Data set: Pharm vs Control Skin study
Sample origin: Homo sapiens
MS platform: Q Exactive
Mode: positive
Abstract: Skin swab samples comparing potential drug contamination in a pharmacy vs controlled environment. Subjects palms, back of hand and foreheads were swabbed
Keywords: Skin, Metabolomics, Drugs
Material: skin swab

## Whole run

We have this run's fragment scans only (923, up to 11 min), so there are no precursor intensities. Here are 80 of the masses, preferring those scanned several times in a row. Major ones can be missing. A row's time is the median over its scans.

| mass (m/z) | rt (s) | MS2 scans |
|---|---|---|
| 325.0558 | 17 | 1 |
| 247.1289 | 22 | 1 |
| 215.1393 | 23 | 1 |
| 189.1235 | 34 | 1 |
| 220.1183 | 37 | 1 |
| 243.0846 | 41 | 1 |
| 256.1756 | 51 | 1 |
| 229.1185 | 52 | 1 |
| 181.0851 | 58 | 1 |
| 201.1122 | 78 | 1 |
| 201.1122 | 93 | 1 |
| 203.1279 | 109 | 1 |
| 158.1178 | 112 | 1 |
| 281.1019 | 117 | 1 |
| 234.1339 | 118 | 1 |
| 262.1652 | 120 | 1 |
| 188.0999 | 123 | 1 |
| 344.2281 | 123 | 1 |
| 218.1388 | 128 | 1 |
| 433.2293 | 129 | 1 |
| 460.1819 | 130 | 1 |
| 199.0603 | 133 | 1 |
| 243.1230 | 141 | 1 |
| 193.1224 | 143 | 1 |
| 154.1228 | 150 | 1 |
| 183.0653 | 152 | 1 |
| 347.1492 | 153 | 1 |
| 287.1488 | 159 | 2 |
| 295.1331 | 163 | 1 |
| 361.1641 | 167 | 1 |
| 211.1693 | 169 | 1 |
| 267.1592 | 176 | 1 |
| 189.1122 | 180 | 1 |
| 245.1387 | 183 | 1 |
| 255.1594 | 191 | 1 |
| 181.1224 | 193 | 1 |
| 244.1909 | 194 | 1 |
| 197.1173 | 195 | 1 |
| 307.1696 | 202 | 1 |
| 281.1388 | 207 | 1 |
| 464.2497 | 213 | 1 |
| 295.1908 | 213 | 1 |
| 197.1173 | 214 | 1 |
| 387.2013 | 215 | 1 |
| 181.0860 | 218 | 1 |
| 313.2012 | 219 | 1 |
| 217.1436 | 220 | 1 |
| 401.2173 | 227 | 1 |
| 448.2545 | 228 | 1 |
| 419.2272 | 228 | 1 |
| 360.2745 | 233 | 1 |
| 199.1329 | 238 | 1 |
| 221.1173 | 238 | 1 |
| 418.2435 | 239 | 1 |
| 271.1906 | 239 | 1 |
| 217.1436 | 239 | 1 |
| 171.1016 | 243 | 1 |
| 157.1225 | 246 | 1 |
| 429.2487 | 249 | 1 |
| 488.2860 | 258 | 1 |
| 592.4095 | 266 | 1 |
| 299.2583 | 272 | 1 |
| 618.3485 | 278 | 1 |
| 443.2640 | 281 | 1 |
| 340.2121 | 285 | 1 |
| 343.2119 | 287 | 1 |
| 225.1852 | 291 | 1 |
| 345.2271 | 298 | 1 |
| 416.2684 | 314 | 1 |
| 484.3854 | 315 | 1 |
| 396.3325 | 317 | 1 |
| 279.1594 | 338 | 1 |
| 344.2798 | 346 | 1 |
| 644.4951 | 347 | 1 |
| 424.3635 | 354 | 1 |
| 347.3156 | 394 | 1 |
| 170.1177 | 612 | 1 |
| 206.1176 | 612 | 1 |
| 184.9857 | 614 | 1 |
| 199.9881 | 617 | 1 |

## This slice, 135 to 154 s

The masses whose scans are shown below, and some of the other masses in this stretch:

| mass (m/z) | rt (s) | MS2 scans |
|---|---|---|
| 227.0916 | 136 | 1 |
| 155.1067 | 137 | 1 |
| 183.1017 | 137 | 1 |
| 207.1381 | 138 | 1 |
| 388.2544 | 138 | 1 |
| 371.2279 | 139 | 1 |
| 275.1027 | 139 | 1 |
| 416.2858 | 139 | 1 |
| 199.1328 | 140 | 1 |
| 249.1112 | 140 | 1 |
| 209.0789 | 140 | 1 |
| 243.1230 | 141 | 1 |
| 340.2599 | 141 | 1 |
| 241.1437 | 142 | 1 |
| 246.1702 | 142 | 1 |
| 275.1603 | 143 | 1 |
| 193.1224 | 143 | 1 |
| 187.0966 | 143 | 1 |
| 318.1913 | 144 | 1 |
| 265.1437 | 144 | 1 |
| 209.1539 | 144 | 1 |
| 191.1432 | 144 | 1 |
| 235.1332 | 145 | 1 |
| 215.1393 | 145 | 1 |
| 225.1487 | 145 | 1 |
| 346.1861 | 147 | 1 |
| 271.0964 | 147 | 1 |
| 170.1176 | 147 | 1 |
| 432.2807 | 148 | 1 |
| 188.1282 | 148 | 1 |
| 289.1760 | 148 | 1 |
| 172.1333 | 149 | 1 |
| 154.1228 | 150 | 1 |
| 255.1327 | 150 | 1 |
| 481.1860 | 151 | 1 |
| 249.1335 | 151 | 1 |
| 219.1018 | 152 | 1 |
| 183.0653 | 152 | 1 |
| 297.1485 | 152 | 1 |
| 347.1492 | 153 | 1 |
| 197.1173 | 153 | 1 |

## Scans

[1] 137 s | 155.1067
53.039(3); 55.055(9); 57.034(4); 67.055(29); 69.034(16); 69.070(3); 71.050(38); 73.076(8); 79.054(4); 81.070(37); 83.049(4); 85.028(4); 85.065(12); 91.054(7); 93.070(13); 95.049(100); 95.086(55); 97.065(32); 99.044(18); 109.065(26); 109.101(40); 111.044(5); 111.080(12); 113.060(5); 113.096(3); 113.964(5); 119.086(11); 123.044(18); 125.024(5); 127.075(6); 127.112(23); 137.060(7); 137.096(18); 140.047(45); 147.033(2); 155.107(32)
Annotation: Ion C9H15O2+, likely [M+H]+ of C9H14O2; structure open. Estimated probability 0.82.
Peaks:
- m/z 155.107 C9H15O2+ precursor
- m/z 137.096 C9H13O+ loss of H2O
- m/z 127.112 C8H15O+ loss of CO
- m/z 127.075 C7H11O2+ loss of C2H4
- m/z 119.086 C9H11+ loss of 2 H2O
- m/z 113.060 C6H9O2+ loss of C3H6
- m/z 111.080 C7H11O+ loss of C2H4O
- m/z 111.044 C6H7O2+ loss of C3H8
- m/z 109.101 C8H13+ loss of CH2O2
- m/z 109.065 C7H9O+ loss of C2H6O
- m/z 99.044 C5H7O2+ loss of C4H8
- m/z 97.065 C6H9O+ loss of C3H6O
- m/z 95.086 C7H11+ loss of C2H4O2
- m/z 95.049 C6H7O+ loss of C3H8O
- m/z 93.070 C7H9+ loss of C2H6O2
- m/z 91.054 C7H7+
- m/z 85.065 C5H9O+ loss of C4H6O
- m/z 83.049 C5H7O+ loss of C4H8O
- m/z 81.070 C6H9+ loss of C3H6O2
- m/z 79.054 C6H7+ loss of C3H8O2
- m/z 71.050 C4H7O+ loss of C5H8O
- m/z 69.034 C4H5O+ loss of C5H10O
- m/z 67.055 C5H7+ loss of C4H8O2
- m/z 55.055 C4H7+

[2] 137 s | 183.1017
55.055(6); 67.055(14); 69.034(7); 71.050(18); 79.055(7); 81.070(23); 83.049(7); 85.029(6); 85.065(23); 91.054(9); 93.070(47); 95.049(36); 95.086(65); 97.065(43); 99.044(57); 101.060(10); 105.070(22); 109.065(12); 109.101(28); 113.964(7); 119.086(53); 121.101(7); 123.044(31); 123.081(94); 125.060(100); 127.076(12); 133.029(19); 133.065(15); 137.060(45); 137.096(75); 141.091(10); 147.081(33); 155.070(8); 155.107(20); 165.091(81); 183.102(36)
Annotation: The ion is C10H15O3+. Estimated probability 1.00.
Peaks:
- m/z 183.102 C10H15O3+ precursor
- m/z 165.091 C10H13O2+ loss of H2O
- m/z 155.107 C9H15O2+ loss of CO
- m/z 155.070 C8H11O3+ loss of C2H4
- m/z 147.081 C10H11O+ loss of 2 H2O
- m/z 141.091 C8H13O2+ loss of C2H2O
- m/z 137.096 C9H13O+ loss of CH2O2
- m/z 137.060 C8H9O2+ loss of C2H6O
- m/z 133.065 C9H9O+
- m/z 127.076 C7H11O2+ loss of C3H4O
- m/z 125.060 C7H9O2+ loss of C3H6O
- m/z 123.044 C7H7O2+ loss of C3H8O
- m/z 121.101 C9H13+ loss of CH2O3
- m/z 119.086 C9H11+ loss of CH2O2 + H2O
- m/z 109.101 C8H13+ loss of C2H2O3
- m/z 109.065 C7H9O+ loss of C3H6O2
- m/z 105.070 C8H9+ loss of C2H6O3
- m/z 101.060 C5H9O2+ loss of C5H6O
- m/z 99.044 C5H7O2+ loss of C5H8O
- m/z 97.065 C6H9O+ loss of C4H6O2
- m/z 95.086 C7H11+ loss of C3H4O3
- m/z 95.049 C6H7O+ loss of C4H8O2
- m/z 93.070 C7H9+ loss of C3H6O3
- m/z 91.054 C7H7+ loss of C3H8O3
- m/z 85.065 C5H9O+ loss of C5H6O2
- m/z 85.029 C4H5O2+ loss of C6H10O
- m/z 83.049 C5H7O+
- m/z 81.070 C6H9+
- m/z 79.055 C6H7+
- m/z 71.050 C4H7O+
- m/z 69.034 C4H5O+
- m/z 67.055 C5H7+
- m/z 55.055 C4H7+

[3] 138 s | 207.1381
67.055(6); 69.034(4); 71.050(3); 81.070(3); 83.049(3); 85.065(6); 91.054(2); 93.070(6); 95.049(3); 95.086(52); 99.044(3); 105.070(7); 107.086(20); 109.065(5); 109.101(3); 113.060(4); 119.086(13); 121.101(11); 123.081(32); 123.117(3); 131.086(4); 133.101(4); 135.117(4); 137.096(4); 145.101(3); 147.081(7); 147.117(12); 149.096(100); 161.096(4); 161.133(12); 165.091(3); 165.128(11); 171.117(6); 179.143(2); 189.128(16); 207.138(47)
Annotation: The ion is C13H19O2+. Estimated probability 1.00.
Peaks:
- m/z 207.138 C13H19O2+ precursor
- m/z 189.128 C13H17O+ loss of H2O
- m/z 171.117 C13H15+ loss of 2 H2O
- m/z 165.128 C11H17O+ loss of C2H2O
- m/z 161.133 C12H17+ loss of CH2O2
- m/z 149.096 C10H13O+ loss of C3H6O
- m/z 147.117 C11H15+ loss of C2H4O2
- m/z 147.081 C10H11O+ loss of C3H8O
- m/z 137.096 C9H13O+ loss of C4H6O
- m/z 133.101 C10H13+ loss of C3H6O2
- m/z 131.086 C10H11+ loss of C3H8O2
- m/z 121.101 C9H13+ loss of C4H6O2
- m/z 119.086 C9H11+ loss of C4H8O2
- m/z 113.060 C6H9O2+ loss of C7H10
- m/z 109.065 C7H9O+ loss of C6H10O
- m/z 107.086 C8H11+
- m/z 105.070 C8H9+
- m/z 95.086 C7H11+
- m/z 93.070 C7H9+
- m/z 85.065 C5H9O+
- m/z 67.055 C5H7+

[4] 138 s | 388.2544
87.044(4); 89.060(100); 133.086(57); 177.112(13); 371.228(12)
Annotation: [M+NH4]+ of C16H34O9: Octaethylene glycol, OCCOCCOCCOCCOCCOCCOCCOCCO. Estimated probability 0.90.
Structure candidates for C16H34O9 [M+NH4]+, most likely first:
- Octaethylene glycol, OCCOCCOCCOCCOCCOCCOCCOCCO (0.90)
- not listed (0.10)
Peaks:
- m/z 371.228 C16H35O9+ loss of NH3
- m/z 177.112 C8H17O4+
- m/z 133.086 C6H13O3+
- m/z 89.060 C4H9O2+
- m/z 87.044 C4H7O2+

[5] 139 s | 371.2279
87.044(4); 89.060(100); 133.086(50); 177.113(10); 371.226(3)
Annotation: Elutes with scan 4, and the two masses fit one molecule, C16H34O9, as [M+NH4]+ there and [M+H]+ here. That would make the ion C16H35O9+.
Peaks:
- m/z 371.226 C16H35O9+ precursor
- m/z 177.113 C8H17O4+
- m/z 133.086 C6H13O3+
- m/z 89.060 C4H9O2+
- m/z 87.044 C4H7O2+

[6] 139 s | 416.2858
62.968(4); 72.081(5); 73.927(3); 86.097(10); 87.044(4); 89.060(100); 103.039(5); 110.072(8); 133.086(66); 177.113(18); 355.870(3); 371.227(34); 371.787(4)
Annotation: Ion C18H42NO9+, likely [M+NH4]+ of C18H38O9; structure open. Estimated probability 0.82. Likely class: Organooxygen compounds.
Structure candidates for C18H38O9 [M+NH4]+, most likely first:
- 3,6,9,12,15,18,21,24-octaoxahexacosan-1-ol, CCOCCOCCOCCOCCOCCOCCOCCOCCO (0.41)
- not listed (0.59)
Peaks:
- m/z 371.227 C16H35O9+ loss of C2H7N
- m/z 177.113 C8H17O4+
- m/z 133.086 C6H13O3+
- m/z 103.039 C4H7O3+
- m/z 89.060 C4H9O2+
- m/z 87.044 C4H7O2+

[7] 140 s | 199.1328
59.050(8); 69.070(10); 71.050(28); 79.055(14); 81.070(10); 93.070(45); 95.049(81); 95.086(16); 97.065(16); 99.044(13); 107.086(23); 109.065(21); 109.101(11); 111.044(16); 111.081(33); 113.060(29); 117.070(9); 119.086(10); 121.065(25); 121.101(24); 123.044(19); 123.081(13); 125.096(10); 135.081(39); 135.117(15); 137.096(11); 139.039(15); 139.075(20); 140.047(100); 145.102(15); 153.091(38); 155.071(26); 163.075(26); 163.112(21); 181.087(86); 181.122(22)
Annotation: Ion C11H19O3+, likely [M+H]+ of C11H18O3; structure open. Estimated probability 0.84.
Peaks:
- m/z 181.122 C11H17O2+ loss of H2O
- m/z 163.112 C11H15O+ loss of 2 H2O
- m/z 155.071 C8H11O3+ loss of C3H8
- m/z 153.091 C9H13O2+ loss of C2H6O
- m/z 145.102 C11H13+ loss of 3 H2O
- m/z 139.075 C8H11O2+ loss of C3H8O
- m/z 137.096 C9H13O+ loss of C2H6O2
- m/z 135.117 C10H15+ loss of CH2O2 + H2O
- m/z 135.081 C9H11O+
- m/z 125.096 C8H13O+ loss of C3H6O2
- m/z 121.101 C9H13+ loss of C2H6O3
- m/z 121.065 C8H9O+
- m/z 119.086 C9H11+
- m/z 117.070 C9H9+
- m/z 113.060 C6H9O2+ loss of C5H10O
- m/z 111.081 C7H11O+ loss of C4H8O2
- m/z 111.044 C6H7O2+ loss of C5H12O
- m/z 109.101 C8H13+ loss of C3H6O3
- m/z 109.065 C7H9O+ loss of C4H10O2
- m/z 107.086 C8H11+ loss of C3H8O3
- m/z 99.044 C5H7O2+
- m/z 97.065 C6H9O+
- m/z 95.086 C7H11+
- m/z 95.049 C6H7O+
- m/z 93.070 C7H9+
- m/z 81.070 C6H9+
- m/z 79.055 C6H7+
- m/z 71.050 C4H7O+
- m/z 69.070 C5H9+
- m/z 59.050 C3H7O+

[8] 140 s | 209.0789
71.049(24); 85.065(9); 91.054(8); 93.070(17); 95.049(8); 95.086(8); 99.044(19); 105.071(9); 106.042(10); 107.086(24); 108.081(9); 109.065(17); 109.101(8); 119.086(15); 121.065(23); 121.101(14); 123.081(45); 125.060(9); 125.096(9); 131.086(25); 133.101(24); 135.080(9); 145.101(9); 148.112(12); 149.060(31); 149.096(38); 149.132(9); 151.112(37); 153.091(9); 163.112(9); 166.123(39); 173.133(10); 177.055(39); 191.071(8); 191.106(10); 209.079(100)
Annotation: Ion formula probably C9H14NaO4+. This ion alone may not settle the call. Estimated probability 0.83.
Peaks:
- m/z 209.079 C9H14NaO4+ precursor
- m/z 149.060 C9H9O2+
- m/z 135.080 C9H11O+
- m/z 125.096 C8H13O+ loss of CHNaO3
- m/z 125.060 C7H9O2+ loss of C2H5NaO2
- m/z 121.065 C8H9O+
- m/z 109.065 C7H9O+
- m/z 107.086 C8H11+
- m/z 106.042 C7H6O+•
- m/z 105.071 C8H9+
- m/z 99.044 C5H7O2+
- m/z 95.086 C7H11+
- m/z 95.049 C6H7O+
- m/z 93.070 C7H9+
- m/z 91.054 C7H7+
- m/z 85.065 C5H9O+
- m/z 71.049 C4H7O+

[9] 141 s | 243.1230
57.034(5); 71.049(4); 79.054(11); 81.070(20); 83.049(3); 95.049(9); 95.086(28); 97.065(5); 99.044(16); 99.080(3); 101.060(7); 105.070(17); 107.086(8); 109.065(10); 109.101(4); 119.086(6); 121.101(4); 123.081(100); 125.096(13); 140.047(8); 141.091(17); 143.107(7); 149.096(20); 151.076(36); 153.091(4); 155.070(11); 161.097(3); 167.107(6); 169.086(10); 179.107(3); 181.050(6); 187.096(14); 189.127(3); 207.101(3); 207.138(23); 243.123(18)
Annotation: Ion C12H19O5+, likely [M+H]+ of C12H18O5; structure open. Estimated probability 0.85.
Peaks:
- m/z 243.123 C12H19O5+ precursor
- m/z 187.096 C9H15O4+ loss of C3H4O
- m/z 181.050 C9H9O4+
- m/z 169.086 C9H13O3+ loss of C3H6O2
- m/z 167.107 C10H15O2+ loss of C2H4O3
- m/z 155.070 C8H11O3+ loss of C4H8O2
- m/z 153.091 C9H13O2+ loss of C3H6O3
- m/z 151.076 C9H11O2+ loss of C3H8O3
- m/z 149.096 C10H13O+ loss of C2H6O4
- m/z 143.107 C8H15O2+
- m/z 141.091 C8H13O2+
- m/z 125.096 C8H13O+
- m/z 121.101 C9H13+
- m/z 119.086 C9H11+
- m/z 109.101 C8H13+
- m/z 109.065 C7H9O+
- m/z 107.086 C8H11+
- m/z 105.070 C8H9+
- m/z 101.060 C5H9O2+
- m/z 99.044 C5H7O2+
- m/z 97.065 C6H9O+
- m/z 95.086 C7H11+
- m/z 95.049 C6H7O+
- m/z 81.070 C6H9+
- m/z 79.054 C6H7+
- m/z 71.049 C4H7O+
- m/z 57.034 C3H5O+

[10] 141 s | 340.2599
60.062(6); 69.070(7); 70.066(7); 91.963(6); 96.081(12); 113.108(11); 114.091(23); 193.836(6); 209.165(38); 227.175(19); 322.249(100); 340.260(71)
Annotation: Likely O=C1CCCCCNC(=O)CCCCCNC(=O)CCCCCN1 (C18H33N3O3, [M+H]+). Estimated probability 0.74.
Structure candidates for C18H33N3O3 [M+H]+, most likely first:
- O=C1CCCCCNC(=O)CCCCCNC(=O)CCCCCN1 (0.74)
- not listed (0.26)
Peaks:
- m/z 340.260 C18H34N3O3+ precursor
- m/z 322.249 C18H32N3O2+ loss of H2O
- m/z 227.175 C12H23N2O2+
- m/z 209.165 C12H21N2O+
- m/z 114.091 C6H12NO+
- m/z 113.108 C6H13N2+
- m/z 96.081 C6H10N+
- m/z 70.066 C4H8N+
- m/z 69.070 C5H9+

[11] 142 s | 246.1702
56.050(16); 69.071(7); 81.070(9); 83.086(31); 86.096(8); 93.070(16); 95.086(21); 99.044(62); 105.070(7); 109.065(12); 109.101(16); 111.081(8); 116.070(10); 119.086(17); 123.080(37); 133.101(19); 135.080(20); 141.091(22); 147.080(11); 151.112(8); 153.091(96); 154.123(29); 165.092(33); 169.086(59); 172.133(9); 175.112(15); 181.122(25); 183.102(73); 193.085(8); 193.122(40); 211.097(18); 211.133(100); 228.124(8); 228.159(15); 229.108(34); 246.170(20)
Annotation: The ion is C12H24NO4+. Estimated probability 1.00.
Peaks:
- m/z 246.170 C12H24NO4+ precursor
- m/z 228.159 C12H22NO3+ loss of H2O
- m/z 211.133 C12H19O3+ loss of H2O + NH3
- m/z 193.122 C12H17O2+ loss of 2 H2O + NH3
- m/z 183.102 C10H15O3+
- m/z 181.122 C11H17O2+
- m/z 175.112 C12H15O+
- m/z 172.133 C9H18NO2+ loss of C3H6O2
- m/z 169.086 C9H13O3+
- m/z 165.092 C10H13O2+
- m/z 154.123 C9H16NO+ loss of C3H8O3
- m/z 153.091 C9H13O2+
- m/z 151.112 C10H15O+
- m/z 147.080 C10H11O+
- m/z 141.091 C8H13O2+
- m/z 135.080 C9H11O+
- m/z 133.101 C10H13+
- m/z 119.086 C9H11+
- m/z 111.081 C7H11O+
- m/z 109.101 C8H13+
- m/z 109.065 C7H9O+
- m/z 105.070 C8H9+
- m/z 99.044 C5H7O2+
- m/z 95.086 C7H11+
- m/z 93.070 C7H9+
- m/z 83.086 C6H11+
- m/z 81.070 C6H9+
- m/z 69.071 C5H9+

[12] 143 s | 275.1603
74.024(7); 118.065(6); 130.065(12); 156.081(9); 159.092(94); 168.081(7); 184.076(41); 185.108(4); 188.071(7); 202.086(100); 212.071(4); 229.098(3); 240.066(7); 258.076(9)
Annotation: By mass alone: 74.024 C2H4NO2+. Tentative formulas, best first: C12H23N2O5+ 0.12.

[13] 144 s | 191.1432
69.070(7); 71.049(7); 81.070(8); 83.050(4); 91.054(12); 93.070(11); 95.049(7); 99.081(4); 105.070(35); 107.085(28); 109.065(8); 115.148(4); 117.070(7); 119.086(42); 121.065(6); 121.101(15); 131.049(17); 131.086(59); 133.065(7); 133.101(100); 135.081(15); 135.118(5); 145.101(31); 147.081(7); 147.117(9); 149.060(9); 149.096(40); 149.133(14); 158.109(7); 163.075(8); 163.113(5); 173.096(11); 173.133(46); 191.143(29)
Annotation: The ion is C13H19O+. Estimated probability 1.00.
Peaks:
- m/z 191.143 C13H19O+ precursor
- m/z 173.133 C13H17+ loss of H2O
- m/z 163.113 C11H15O+ loss of C2H4
- m/z 149.133 C11H17+ loss of C2H2O
- m/z 149.096 C10H13O+ loss of C3H6
- m/z 147.117 C11H15+ loss of C2H4O
- m/z 147.081 C10H11O+ loss of C3H8
- m/z 145.101 C11H13+ loss of C2H6O
- m/z 135.081 C9H11O+ loss of C4H8
- m/z 133.101 C10H13+ loss of C3H6O
- m/z 133.065 C9H9O+ loss of C4H10
- m/z 131.086 C10H11+ loss of C3H8O
- m/z 121.101 C9H13+ loss of C4H6O
- m/z 121.065 C8H9O+ loss of C5H10
- m/z 119.086 C9H11+ loss of C4H8O
- m/z 117.070 C9H9+ loss of C4H10O
- m/z 109.065 C7H9O+ loss of C6H10
- m/z 107.085 C8H11+ loss of C5H8O
- m/z 105.070 C8H9+ loss of C5H10O
- m/z 99.081 C6H11O+ loss of C7H8
- m/z 95.049 C6H7O+ loss of C7H12
- m/z 93.070 C7H9+ loss of C6H10O
- m/z 91.054 C7H7+
- m/z 83.050 C5H7O+
- m/z 81.070 C6H9+
- m/z 71.049 C4H7O+
- m/z 69.070 C5H9+

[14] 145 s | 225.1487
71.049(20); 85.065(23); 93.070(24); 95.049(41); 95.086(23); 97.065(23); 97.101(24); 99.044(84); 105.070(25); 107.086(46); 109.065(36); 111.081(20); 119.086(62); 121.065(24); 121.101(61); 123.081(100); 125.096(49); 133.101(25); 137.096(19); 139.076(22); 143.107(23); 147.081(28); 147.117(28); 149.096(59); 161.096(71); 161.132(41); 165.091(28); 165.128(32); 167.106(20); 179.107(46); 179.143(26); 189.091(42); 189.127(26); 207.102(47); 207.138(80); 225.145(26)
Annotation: The ion is C13H21O3+. Estimated probability 1.00.
Peaks:
- m/z 207.138 C13H19O2+ loss of H2O
- m/z 189.127 C13H17O+ loss of 2 H2O
- m/z 179.143 C12H19O+ loss of CH2O2
- m/z 179.107 C11H15O2+ loss of C2H6O
- m/z 167.106 C10H15O2+ loss of C3H6O
- m/z 165.128 C11H17O+ loss of C2H4O2
- m/z 165.091 C10H13O2+ loss of C3H8O
- m/z 161.132 C12H17+ loss of CH2O2 + H2O
- m/z 161.096 C11H13O+
- m/z 149.096 C10H13O+ loss of C3H8O2
- m/z 147.117 C11H15+ loss of C2H6O3
- m/z 147.081 C10H11O+
- m/z 143.107 C8H15O2+ loss of C5H6O
- m/z 139.076 C8H11O2+ loss of C5H10O
- m/z 137.096 C9H13O+ loss of C4H8O2
- m/z 133.101 C10H13+ loss of C3H8O3
- m/z 125.096 C8H13O+
- m/z 121.101 C9H13+
- m/z 121.065 C8H9O+
- m/z 119.086 C9H11+
- m/z 111.081 C7H11O+
- m/z 109.065 C7H9O+
- m/z 107.086 C8H11+
- m/z 105.070 C8H9+
- m/z 99.044 C5H7O2+
- m/z 97.101 C7H13+
- m/z 97.065 C6H9O+
- m/z 95.086 C7H11+
- m/z 95.049 C6H7O+
- m/z 93.070 C7H9+
- m/z 85.065 C5H9O+
- m/z 71.049 C4H7O+

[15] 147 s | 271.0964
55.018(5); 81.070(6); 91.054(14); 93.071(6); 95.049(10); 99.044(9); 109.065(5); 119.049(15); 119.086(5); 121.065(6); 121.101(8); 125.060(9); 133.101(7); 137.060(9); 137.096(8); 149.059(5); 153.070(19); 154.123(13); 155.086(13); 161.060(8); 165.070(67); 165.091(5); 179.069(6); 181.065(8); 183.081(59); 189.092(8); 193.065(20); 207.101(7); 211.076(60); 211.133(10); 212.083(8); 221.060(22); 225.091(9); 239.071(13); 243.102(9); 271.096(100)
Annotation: Ion C16H15O4+, likely [M+H]+ of C16H14O4; structure open. Estimated probability 0.91.
Structure candidates for C16H14O4 [M+H]+, most likely first:
- COc1cc(C=Cc2ccc(O)c(C=O)c2)ccc1O (0.12)
- COc1cc(C=Cc2ccc(O)cc2)cc(C=O)c1O (in silico) (0.05)
- not listed (0.83)
Peaks:
- m/z 271.096 C16H15O4+ precursor
- m/z 243.102 C15H15O3+ loss of CO
- m/z 239.071 C15H11O3+ loss of CH4O
- m/z 225.091 C15H13O2+ loss of CH2O2
- m/z 221.060 C15H9O2+
- m/z 212.083 C14H12O2+•
- m/z 211.076 C14H11O2+ loss of C2H4O2
- m/z 193.065 C14H9O+ loss of C2H6O3
- m/z 189.092 C12H13O2+ loss of C4H2O2
- m/z 183.081 C13H11O+ loss of C3H4O3
- m/z 181.065 C13H9O+ loss of C3H6O3
- m/z 165.070 C13H9+
- m/z 161.060 C10H9O2+
- m/z 155.086 C12H11+
- m/z 153.070 C12H9+
- m/z 149.059 C9H9O2+
- m/z 137.060 C8H9O2+
- m/z 125.060 C7H9O2+
- m/z 121.065 C8H9O+
- m/z 119.086 C9H11+
- m/z 119.049 C8H7O+
- m/z 109.065 C7H9O+
- m/z 99.044 C5H7O2+
- m/z 95.049 C6H7O+
- m/z 93.071 C7H9+
- m/z 91.054 C7H7+
- m/z 81.070 C6H9+
- m/z 55.018 C3H3O+

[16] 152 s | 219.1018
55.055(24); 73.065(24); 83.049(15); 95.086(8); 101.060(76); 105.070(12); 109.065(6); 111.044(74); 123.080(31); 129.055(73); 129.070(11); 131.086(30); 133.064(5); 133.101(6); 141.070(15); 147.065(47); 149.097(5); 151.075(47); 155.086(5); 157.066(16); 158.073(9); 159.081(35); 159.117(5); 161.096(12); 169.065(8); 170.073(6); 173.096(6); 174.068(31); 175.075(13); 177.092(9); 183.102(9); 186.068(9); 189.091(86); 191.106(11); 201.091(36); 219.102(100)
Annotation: The ion is C13H15O3+. Estimated probability 1.00.
Peaks:
- m/z 219.102 C13H15O3+ precursor
- m/z 201.091 C13H13O2+ loss of H2O
- m/z 191.106 C12H15O2+ loss of CO
- m/z 189.091 C12H13O2+ loss of CH2O
- m/z 186.068 C12H10O2+•
- m/z 177.092 C11H13O2+ loss of C2H2O
- m/z 175.075 C11H11O2+ loss of C2H4O
- m/z 174.068 C11H10O2+•
- m/z 173.096 C12H13O+ loss of CH2O2
- m/z 169.065 C12H9O+
- m/z 161.096 C11H13O+ loss of C2H2O2
- m/z 159.081 C11H11O+ loss of C2H4O2
- m/z 158.073 C11H10O+•
- m/z 157.066 C11H9O+ loss of C2H6O2
- m/z 155.086 C12H11+ loss of CH2O2 + H2O
- m/z 151.075 C9H11O2+ loss of C4H4O
- m/z 149.097 C10H13O+ loss of C3H2O2
- m/z 141.070 C11H9+ loss of C2H6O3
- m/z 133.101 C10H13+ loss of C3H2O3
- m/z 133.064 C9H9O+ loss of C4H6O2
- m/z 131.086 C10H11+ loss of C3H4O3
- m/z 129.070 C10H9+ loss of C3H6O3
- m/z 129.055 C6H9O3+ loss of C7H6
- m/z 111.044 C6H7O2+
- m/z 109.065 C7H9O+
- m/z 105.070 C8H9+
- m/z 101.060 C5H9O2+
- m/z 95.086 C7H11+
- m/z 83.049 C5H7O+
- m/z 73.065 C4H9O+
- m/z 55.055 C4H7+

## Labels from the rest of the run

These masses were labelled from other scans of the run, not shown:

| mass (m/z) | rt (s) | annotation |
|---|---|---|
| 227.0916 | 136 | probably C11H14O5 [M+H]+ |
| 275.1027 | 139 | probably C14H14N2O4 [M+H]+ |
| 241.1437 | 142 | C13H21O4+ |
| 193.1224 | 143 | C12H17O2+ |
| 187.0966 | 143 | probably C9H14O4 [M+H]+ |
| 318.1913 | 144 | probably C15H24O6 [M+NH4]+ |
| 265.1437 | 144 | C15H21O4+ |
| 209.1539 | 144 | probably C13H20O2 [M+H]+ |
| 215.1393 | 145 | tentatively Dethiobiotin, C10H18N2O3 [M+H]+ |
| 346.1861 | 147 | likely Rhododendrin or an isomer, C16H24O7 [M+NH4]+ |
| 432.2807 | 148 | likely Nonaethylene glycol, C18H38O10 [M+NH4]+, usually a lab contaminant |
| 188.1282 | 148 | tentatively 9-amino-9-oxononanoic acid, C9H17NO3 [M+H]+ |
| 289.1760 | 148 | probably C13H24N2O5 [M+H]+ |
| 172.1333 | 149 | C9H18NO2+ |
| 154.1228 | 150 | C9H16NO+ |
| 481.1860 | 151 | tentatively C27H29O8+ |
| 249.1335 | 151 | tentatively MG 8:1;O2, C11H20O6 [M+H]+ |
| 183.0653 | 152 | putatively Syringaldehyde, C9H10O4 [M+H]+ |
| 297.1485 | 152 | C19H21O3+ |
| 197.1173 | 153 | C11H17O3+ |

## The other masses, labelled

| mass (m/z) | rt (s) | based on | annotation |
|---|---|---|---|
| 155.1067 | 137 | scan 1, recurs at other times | probably C9H14O2 [M+H]+ (perhaps background, or a peak's tail) |
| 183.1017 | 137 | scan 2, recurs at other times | C10H15O3+ (perhaps background, or a peak's tail) |
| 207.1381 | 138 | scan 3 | C13H19O2+ |
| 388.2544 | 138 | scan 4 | Octaethylene glycol, C16H34O9 [M+NH4]+, usually a lab contaminant |
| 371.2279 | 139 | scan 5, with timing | probably [M+H]+ of the molecule that gives 388.2544 (Octaethylene glycol), usually a lab contaminant |
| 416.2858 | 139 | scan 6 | probably C18H38O9 [M+NH4]+ |
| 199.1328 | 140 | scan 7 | probably C11H18O3 [M+H]+ |
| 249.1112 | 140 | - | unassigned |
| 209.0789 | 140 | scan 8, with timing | probably [M+Na]+ of the molecule that gives 187.0966 (C9H14O4) |
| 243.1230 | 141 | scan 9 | probably C12H18O5 [M+H]+ |
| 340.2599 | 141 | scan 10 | likely O=C1CCCCCNC(=O)CCCCCNC(=O)CCCCCN1, C18H33N3O3 [M+H]+, usually a lab contaminant |
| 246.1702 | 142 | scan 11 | C12H24NO4+ |
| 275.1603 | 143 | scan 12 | unassigned |
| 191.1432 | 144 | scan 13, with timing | probably [M+H-H2O]+ of the molecule that gives 209.1539 (C13H20O2) |
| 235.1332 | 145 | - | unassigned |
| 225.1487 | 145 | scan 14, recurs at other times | C13H21O3+ (perhaps background, or a peak's tail) |
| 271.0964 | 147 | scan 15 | probably C16H14O4 [M+H]+ |
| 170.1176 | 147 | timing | probably [M+H-H2O]+ of the molecule that gives 188.1282 (tentatively 9-amino-9-oxononanoic acid) |
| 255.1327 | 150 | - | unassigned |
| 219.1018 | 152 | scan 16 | C13H15O3+ |
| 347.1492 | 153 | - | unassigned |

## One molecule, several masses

- At 138 s, 2 masses probably come from one molecule, Octaethylene glycol (C16H34O9), usually a lab contaminant: 388.2544 [M+NH4]+ and 371.2279 [M+H]+.
- At 143 s, 2 masses probably come from one molecule, C9H14O4: 187.0966 [M+H]+ and 209.0789 [M+Na]+.
- At 144 s, 2 masses probably come from one molecule, C13H20O2: 209.1539 [M+H]+ and 191.1432 [M+H-H2O]+.
- At 148 s, 2 masses probably come from one molecule, tentatively 9-amino-9-oxononanoic acid (C9H17NO3): 188.1282 [M+H]+ and 170.1176 [M+H-H2O]+.